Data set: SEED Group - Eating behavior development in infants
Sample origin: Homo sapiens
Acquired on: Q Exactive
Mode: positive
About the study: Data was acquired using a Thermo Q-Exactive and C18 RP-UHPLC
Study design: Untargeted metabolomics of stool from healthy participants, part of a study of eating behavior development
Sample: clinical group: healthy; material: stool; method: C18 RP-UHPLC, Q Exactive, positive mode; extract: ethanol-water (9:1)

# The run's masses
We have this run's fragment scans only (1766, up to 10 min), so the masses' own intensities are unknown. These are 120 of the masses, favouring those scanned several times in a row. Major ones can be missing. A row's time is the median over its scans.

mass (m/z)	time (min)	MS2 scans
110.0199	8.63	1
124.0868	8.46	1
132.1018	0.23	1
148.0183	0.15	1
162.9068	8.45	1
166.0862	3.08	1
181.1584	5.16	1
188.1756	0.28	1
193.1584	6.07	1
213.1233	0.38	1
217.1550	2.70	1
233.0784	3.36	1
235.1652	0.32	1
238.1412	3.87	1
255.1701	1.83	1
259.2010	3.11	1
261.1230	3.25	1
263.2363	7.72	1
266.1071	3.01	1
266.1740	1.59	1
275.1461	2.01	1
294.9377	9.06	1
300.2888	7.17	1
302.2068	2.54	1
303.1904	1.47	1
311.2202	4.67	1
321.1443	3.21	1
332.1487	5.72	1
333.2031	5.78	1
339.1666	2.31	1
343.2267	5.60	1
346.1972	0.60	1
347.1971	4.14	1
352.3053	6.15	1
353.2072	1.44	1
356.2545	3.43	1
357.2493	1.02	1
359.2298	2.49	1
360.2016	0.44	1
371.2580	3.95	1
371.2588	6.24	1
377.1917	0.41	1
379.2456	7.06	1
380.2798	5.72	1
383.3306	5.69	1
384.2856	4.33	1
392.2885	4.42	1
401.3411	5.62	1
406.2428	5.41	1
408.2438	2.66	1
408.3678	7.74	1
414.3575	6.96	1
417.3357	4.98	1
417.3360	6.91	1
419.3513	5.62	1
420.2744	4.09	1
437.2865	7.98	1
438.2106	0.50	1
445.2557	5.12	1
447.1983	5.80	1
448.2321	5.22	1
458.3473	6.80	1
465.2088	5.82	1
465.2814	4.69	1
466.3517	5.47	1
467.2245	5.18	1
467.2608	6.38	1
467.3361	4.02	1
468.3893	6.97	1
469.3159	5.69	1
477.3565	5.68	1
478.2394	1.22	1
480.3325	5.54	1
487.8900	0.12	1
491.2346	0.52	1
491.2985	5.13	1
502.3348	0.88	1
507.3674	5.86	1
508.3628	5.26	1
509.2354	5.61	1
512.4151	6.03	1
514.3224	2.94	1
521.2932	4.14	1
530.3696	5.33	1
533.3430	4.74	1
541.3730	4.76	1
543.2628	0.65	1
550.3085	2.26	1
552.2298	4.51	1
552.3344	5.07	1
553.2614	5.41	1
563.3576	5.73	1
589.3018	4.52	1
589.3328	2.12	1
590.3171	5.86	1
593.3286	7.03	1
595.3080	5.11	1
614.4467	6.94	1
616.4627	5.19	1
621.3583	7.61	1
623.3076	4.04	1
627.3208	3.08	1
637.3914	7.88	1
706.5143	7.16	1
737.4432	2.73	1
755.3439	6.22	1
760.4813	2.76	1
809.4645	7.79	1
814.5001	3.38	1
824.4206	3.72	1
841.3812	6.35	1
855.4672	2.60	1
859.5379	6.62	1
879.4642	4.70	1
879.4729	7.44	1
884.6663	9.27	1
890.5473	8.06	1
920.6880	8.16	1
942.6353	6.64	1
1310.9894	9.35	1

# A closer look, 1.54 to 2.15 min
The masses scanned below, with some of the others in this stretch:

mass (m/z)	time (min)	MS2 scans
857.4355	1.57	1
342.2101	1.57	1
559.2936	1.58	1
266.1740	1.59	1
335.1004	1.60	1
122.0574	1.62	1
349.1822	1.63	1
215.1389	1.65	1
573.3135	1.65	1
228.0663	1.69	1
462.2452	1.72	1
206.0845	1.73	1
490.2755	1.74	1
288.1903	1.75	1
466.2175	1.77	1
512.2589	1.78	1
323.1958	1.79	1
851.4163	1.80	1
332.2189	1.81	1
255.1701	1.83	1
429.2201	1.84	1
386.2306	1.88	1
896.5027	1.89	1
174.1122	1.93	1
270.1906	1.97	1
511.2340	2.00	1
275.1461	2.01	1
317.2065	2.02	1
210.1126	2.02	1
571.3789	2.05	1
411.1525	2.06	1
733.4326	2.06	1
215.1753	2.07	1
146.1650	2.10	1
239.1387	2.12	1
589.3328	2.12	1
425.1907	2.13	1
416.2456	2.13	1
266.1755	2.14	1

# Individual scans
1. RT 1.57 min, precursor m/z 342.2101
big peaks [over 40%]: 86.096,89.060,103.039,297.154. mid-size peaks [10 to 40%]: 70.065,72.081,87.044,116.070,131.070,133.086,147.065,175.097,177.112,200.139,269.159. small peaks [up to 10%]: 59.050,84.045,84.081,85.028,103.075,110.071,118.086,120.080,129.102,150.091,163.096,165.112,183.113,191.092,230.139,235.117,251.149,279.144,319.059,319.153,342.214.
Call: Ion formula probably C14H32NO8+. Estimated probability 0.81.
Peak assignments: 342.214 C14H32NO8+ precursor | 297.154 C12H25O8+ | 279.144 C12H23O7+ | 269.159 C11H25O7+ | 251.149 C11H23O6+ | 230.139 C11H20NO4+ | 177.112 C8H17O4+ | 175.097 C8H15O4+ | 163.096 C7H15O4+ | 150.091 C9H12NO+ | 147.065 C6H11O4+ | 133.086 C6H13O3+ | 131.070 C6H11O3+ | 103.075 C5H11O2+ | 103.039 C4H7O3+ | 89.060 C4H9O2+ | 87.044 C4H7O2+ | 85.028 C4H5O2+ | 59.050 C3H7O+

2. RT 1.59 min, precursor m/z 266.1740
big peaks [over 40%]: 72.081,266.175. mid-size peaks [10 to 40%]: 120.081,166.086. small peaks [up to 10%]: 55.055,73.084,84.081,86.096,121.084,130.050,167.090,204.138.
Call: The ion is C15H24NO3+. Estimated probability 0.98.
Candidates for C15H23NO3 [M+H]+, with the chance of each: oxprenolol, C=CCOc1ccccc1OCC(O)CNC(C)C: 0.21 | not listed: 0.79
Peak assignments: 266.175 C15H24NO3+ precursor | 204.138 C13H18NO+ | 166.086 C9H12NO2+ | 120.081 C8H10N+ | 86.096 C5H12N+ | 72.081 C4H10N+ | 55.055 C4H7+

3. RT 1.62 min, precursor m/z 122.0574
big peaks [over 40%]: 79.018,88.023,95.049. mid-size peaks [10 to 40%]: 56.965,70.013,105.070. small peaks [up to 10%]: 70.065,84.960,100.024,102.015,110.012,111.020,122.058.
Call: Low-mass fragments fit 70.065 C4H8N+.

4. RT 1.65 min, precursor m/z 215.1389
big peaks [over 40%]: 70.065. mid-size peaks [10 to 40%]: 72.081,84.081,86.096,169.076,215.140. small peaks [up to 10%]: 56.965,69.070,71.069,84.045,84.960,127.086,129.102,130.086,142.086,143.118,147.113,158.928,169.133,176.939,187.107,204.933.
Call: The ion is C10H19N2O3+. Estimated probability 1.00. Class: Carboxylic acids and derivatives.
Peak assignments: 215.140 C10H19N2O3+ precursor | 129.102 C6H13N2O+ | 86.096 C5H12N+ | 84.081 C5H10N+ | 72.081 C4H10N+ | 70.065 C4H8N+

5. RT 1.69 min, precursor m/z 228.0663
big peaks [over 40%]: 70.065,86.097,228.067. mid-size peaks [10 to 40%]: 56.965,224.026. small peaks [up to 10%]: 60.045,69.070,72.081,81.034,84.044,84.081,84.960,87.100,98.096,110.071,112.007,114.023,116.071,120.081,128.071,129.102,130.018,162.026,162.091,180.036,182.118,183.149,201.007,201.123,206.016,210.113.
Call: Ion C8H15NNaO3S+, likely [M+Na]+ of C8H15NO3S; structure open. This ion alone may not settle the call. Estimated probability 0.93.
Peak assignments: 228.067 C8H15NNaO3S+ precursor | 128.071 C6H10NO2+ | 116.071 C5H10NO2+ | 112.007 CH6NO3S+ | 86.097 C5H12N+ | 84.081 C5H10N+ | 72.081 C4H10N+ | 70.065 C4H8N+ | 69.070 C5H9+

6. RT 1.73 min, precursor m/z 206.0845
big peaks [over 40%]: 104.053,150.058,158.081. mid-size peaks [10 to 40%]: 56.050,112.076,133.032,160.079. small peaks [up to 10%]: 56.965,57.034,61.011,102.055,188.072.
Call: Comes out with scan 5, and together they fit one molecule, C8H15NO3S, as [M+Na]+ there and [M+H]+ here. Level 2: C8H15NO3S | [M+H]+ | N(C(=O)CC)C(CCSC)C(=O)O.
Peak assignments: 160.079 C7H14NOS+ | 158.081 C7H12NO3+ | 150.058 C5H12NO2S+ from *NC(CCSC)C(=O)O | 133.032 C5H9O2S+ from *C(CCSC)C(=O)O | 112.076 C6H10NO+ | 104.053 C4H10NS+ | 102.055 C4H8NO2+ | 61.011 C2H5S+ | 57.034 C3H5O+ | 56.050 C3H6N+

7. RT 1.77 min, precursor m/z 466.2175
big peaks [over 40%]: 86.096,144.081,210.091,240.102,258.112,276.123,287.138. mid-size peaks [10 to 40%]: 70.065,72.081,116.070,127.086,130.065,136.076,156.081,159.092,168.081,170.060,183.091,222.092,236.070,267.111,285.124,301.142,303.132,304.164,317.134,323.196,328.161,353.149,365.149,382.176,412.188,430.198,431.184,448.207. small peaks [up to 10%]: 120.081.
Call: Ion C22H32N3O8+, likely [M+H]+ of C22H31N3O8; structure open. Estimated probability 0.96. Class: Carboxylic acids and derivatives.
Peak assignments: 448.207 C22H30N3O7+ | 430.198 C22H28N3O6+ | 412.188 C22H26N3O5+ | 382.176 C21H24N3O4+ | 365.149 C21H21N2O4+ | 353.149 C20H21N2O4+ | 323.196 C17H27N2O4+ | 317.134 C13H21N2O7+ | 304.164 C16H22N3O3+ | 303.132 C13H21NO7+• | 301.142 C18H21O4+ | 287.138 C16H19N2O3+ | 285.124 C16H17N2O3+ | 276.123 C15H18NO4+ | 267.111 C13H17NO5+• | 258.112 C15H16NO3+ | 240.102 C15H14NO2+ | 236.070 C15H10NO2+ | 222.092 C15H12NO+ | 210.091 C14H12NO+ | 183.091 C12H11N2+ | 170.060 C11H8NO+ | 168.081 C12H10N+ | 159.092 C10H11N2+ | 156.081 C11H10N+ | 144.081 C10H10N+ | 136.076 C8H10NO+ | 130.065 C9H8N+ | 127.086 C6H11N2O+ | 120.081 C8H10N+ | 116.070 C5H10NO2+ | 86.096 C5H12N+ | 72.081 C4H10N+ | 70.065 C4H8N+

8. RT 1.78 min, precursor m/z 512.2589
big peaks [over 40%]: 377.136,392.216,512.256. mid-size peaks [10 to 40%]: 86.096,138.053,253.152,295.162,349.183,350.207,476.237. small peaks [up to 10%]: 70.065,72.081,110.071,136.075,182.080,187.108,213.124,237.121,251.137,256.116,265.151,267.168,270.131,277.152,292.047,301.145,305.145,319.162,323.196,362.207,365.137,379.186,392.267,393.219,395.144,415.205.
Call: Ion C22H39N3NaO9+, likely [M+Na]+ of C22H39N3O9; structure open. Estimated probability 0.95.
Peak assignments: 512.256 C22H39N3NaO9+ precursor | 415.205 C17H32N2NaO8+ | 379.186 C19H27N2O6+ | 349.183 C14H30NaO8+ | 319.162 C15H24N2NaO4+ | 295.162 C13H24N2NaO4+ | 277.152 C13H22N2NaO3+ | 267.168 C12H24N2NaO3+ | 265.151 C12H22N2NaO3+ | 256.116 C10H19NNaO5+ | 253.152 C11H22N2NaO3+ | 237.121 C10H18N2NaO3+ | 187.108 C8H15N2O3+ | 138.053 C5H9NNaO2+ | 136.075 C8H10NO+ | 110.071 C5H8N3+ | 86.096 C5H12N+ | 72.081 C4H10N+ | 70.065 C4H8N+

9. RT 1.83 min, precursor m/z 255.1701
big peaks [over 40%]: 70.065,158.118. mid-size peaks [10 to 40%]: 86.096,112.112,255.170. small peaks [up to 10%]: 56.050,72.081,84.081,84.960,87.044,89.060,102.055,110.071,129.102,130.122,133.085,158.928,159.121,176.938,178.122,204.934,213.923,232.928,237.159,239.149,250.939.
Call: Ion formula probably C13H23N2O3+. Estimated probability 0.80.
Peak assignments: 255.170 C13H23N2O3+ precursor | 237.159 C13H21N2O2+ | 158.118 C8H16NO2+ | 112.112 C7H14N+ | 102.055 C4H8NO2+ | 87.044 C4H7O2+ | 86.096 C5H12N+ | 84.081 C5H10N+ | 72.081 C4H10N+ | 70.065 C4H8N+

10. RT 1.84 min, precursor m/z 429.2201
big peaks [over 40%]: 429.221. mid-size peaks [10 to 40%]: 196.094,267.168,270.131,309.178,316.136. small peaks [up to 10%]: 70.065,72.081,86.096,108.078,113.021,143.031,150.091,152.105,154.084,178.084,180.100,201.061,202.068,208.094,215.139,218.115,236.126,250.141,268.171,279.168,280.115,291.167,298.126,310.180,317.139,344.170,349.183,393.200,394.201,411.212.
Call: Ion C18H34N2NaO8+, likely [M+Na]+ of C18H34N2O8; structure open. Estimated probability 0.97. Class: Carboxylic acids and derivatives.
Peak assignments: 429.221 C18H34N2NaO8+ precursor | 411.212 C18H32N2NaO7+ | 349.183 C14H30NaO8+ | 344.170 C16H26NO7+ | 316.136 C12H23NNaO7+ | 309.178 C14H26N2NaO4+ | 298.126 C12H21NNaO6+ | 291.167 C14H24N2NaO3+ | 280.115 C12H19NNaO5+ | 279.168 C13H24N2NaO3+ | 270.131 C11H21NNaO5+ | 267.168 C12H24N2NaO3+ | 250.141 C12H21NNaO3+ | 236.126 C11H19NNaO3+ | 218.115 C11H17NNaO2+ | 215.139 C10H19N2O3+ | 208.094 C9H15NNaO3+ | 202.068 C6H13NNaO5+ | 201.061 C5H13O8+ | 196.094 C8H15NNaO3+ | 180.100 C8H15NNaO2+ | 178.084 C8H13NNaO2+ | 154.084 C6H13NNaO2+ | 152.105 C7H15NNaO+ | 150.091 C9H12NO+ | 143.031 C4H8NaO4+ | 113.021 C3H6NaO3+ | 108.078 C5H11NNa+ | 86.096 C5H12N+ | 72.081 C4H10N+ | 70.065 C4H8N+

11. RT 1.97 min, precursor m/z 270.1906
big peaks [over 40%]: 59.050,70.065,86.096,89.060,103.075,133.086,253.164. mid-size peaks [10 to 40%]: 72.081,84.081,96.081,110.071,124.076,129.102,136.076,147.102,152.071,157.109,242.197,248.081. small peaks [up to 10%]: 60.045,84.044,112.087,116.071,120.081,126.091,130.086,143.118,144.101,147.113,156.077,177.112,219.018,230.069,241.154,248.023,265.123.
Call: The ion is C11H28NO6+. Estimated probability 0.99.
Peak assignments: 253.164 C11H25O6+ | 177.112 C8H17O4+ | 147.102 C7H15O3+ | 133.086 C6H13O3+ | 103.075 C5H11O2+ | 89.060 C4H9O2+ | 59.050 C3H7O+

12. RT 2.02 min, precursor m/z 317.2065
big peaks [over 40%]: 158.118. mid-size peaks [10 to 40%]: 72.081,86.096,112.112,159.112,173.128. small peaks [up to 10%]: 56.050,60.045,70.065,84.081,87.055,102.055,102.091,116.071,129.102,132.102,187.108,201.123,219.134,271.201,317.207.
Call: Ion C15H29N2O5+, likely [M+H]+ of C15H28N2O5; structure open. Estimated probability 0.99.
Peak assignments: 317.207 C15H29N2O5+ precursor | 271.201 C14H27N2O3+ | 201.123 C9H17N2O3+ | 187.108 C8H15N2O3+ | 173.128 C8H17N2O2+ | 159.112 C7H15N2O2+ | 158.118 C8H16NO2+ | 129.102 C6H13N2O+ | 116.071 C5H10NO2+ | 112.112 C7H14N+ | 102.091 C5H12NO+ | 86.096 C5H12N+ | 84.081 C5H10N+ | 72.081 C4H10N+ | 70.065 C4H8N+

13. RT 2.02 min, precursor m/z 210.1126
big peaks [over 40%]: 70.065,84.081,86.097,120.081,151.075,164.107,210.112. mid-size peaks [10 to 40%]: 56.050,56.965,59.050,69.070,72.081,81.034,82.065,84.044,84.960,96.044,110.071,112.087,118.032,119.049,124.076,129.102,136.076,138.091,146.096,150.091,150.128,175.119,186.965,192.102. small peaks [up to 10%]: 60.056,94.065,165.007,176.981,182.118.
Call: Ion C11H16NO3+, likely [M+H]+ of C11H15NO3; structure open. Estimated probability 0.82.
Peak assignments: 210.112 C11H16NO3+ precursor | 192.102 C11H14NO2+ | 182.118 C10H16NO2+ | 164.107 C10H14NO+ | 151.075 C9H11O2+ | 150.091 C9H12NO+ | 146.096 C10H12N+ | 138.091 C8H12NO+ | 136.076 C8H10NO+ | 124.076 C7H10NO+ | 120.081 C8H10N+ | 119.049 C8H7O+ | 96.044 C5H6NO+ | 94.065 C6H8N+ | 86.097 C5H12N+ | 84.081 C5H10N+ | 84.044 C4H6NO+ | 82.065 C5H8N+ | 81.034 C5H5O+ | 72.081 C4H10N+ | 70.065 C4H8N+ | 69.070 C5H9+ | 59.050 C3H7O+ | 56.050 C3H6N+

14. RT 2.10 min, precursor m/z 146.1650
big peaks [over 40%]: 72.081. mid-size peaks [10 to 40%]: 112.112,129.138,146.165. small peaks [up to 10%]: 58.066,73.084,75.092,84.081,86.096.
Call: [M+H]+, C7H19N3, NCCCCNCCCN, spermidine [level 2].
Peak assignments: 146.165 C7H20N3+ precursor | 129.138 C7H17N2+ | 75.092 C3H11N2+ | 72.081 C4H10N+ from *CCCCN | 58.066 C3H8N+

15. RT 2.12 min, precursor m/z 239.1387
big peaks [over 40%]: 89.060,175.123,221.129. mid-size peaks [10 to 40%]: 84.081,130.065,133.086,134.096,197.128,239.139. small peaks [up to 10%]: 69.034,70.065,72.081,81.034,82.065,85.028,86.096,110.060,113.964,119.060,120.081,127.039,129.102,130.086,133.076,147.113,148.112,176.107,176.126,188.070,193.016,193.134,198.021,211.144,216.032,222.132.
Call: Ion C12H19N2O3+, likely [M+H]+ of C12H18N2O3; structure open. Estimated probability 0.88.
Peak assignments: 239.139 C12H19N2O3+ precursor | 221.129 C12H17N2O2+ | 197.128 C10H17N2O2+ | 193.134 C11H17N2O+ | 175.123 C11H15N2+ | 134.096 C9H12N+ | 130.086 C6H12NO2+ | 130.065 C9H8N+ | 129.102 C6H13N2O+ | 120.081 C8H10N+ | 119.060 C7H7N2+ | 86.096 C5H12N+ | 84.081 C5H10N+ | 82.065 C5H8N+ | 81.034 C5H5O+ | 72.081 C4H10N+ | 70.065 C4H8N+ | 69.034 C4H5O+

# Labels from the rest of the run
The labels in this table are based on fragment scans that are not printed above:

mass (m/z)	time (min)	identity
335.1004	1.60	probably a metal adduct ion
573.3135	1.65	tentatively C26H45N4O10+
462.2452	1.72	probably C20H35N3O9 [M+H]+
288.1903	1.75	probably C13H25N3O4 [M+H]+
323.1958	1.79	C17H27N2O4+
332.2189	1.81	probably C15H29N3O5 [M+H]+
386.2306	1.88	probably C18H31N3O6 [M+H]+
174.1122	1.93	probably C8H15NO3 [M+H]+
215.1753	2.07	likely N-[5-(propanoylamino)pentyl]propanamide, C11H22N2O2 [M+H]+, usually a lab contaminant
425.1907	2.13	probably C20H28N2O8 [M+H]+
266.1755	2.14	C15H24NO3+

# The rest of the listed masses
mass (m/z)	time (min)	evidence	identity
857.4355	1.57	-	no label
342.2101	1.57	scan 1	tentatively C14H32NO8+
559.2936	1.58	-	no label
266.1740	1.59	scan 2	C15H24NO3+
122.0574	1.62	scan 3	no label
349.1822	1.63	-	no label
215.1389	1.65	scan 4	C10H19N2O3+
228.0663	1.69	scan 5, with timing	probably [M+Na]+ of the molecule that gives 206.0845 (putatively CCC(=O)NC(CCSC)C(=O)O)
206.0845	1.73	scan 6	putatively CCC(=O)NC(CCSC)C(=O)O, C8H15NO3S [M+H]+
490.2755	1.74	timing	probably [M+H]+ of the molecule that gives 512.2589 (C22H39N3O9)
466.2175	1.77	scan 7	probably C22H31N3O8 [M+H]+
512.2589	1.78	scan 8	probably C22H39N3O9 [M+Na]+
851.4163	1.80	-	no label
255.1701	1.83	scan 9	tentatively C13H23N2O3+
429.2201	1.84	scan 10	probably C18H34N2O8 [M+Na]+
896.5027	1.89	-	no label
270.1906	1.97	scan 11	C11H28NO6+
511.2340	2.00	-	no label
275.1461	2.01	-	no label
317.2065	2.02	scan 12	probably C15H28N2O5 [M+H]+
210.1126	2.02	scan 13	probably C11H15NO3 [M+H]+
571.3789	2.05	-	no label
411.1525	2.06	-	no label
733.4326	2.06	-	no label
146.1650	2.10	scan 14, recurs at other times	putatively spermidine, C7H19N3 [M+H]+ (perhaps background, or a peak's tail)
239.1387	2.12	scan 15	probably C12H18N2O3 [M+H]+
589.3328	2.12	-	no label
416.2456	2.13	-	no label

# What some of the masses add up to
- At 1.73 min, 2 masses probably come from one molecule, putatively CCC(=O)NC(CCSC)C(=O)O (C8H15NO3S): 206.0845 [M+H]+ and 228.0663 [M+Na]+.
- At 1.78 min, 2 masses probably come from one molecule, C22H39N3O9: 512.2589 [M+Na]+ and 490.2755 [M+H]+.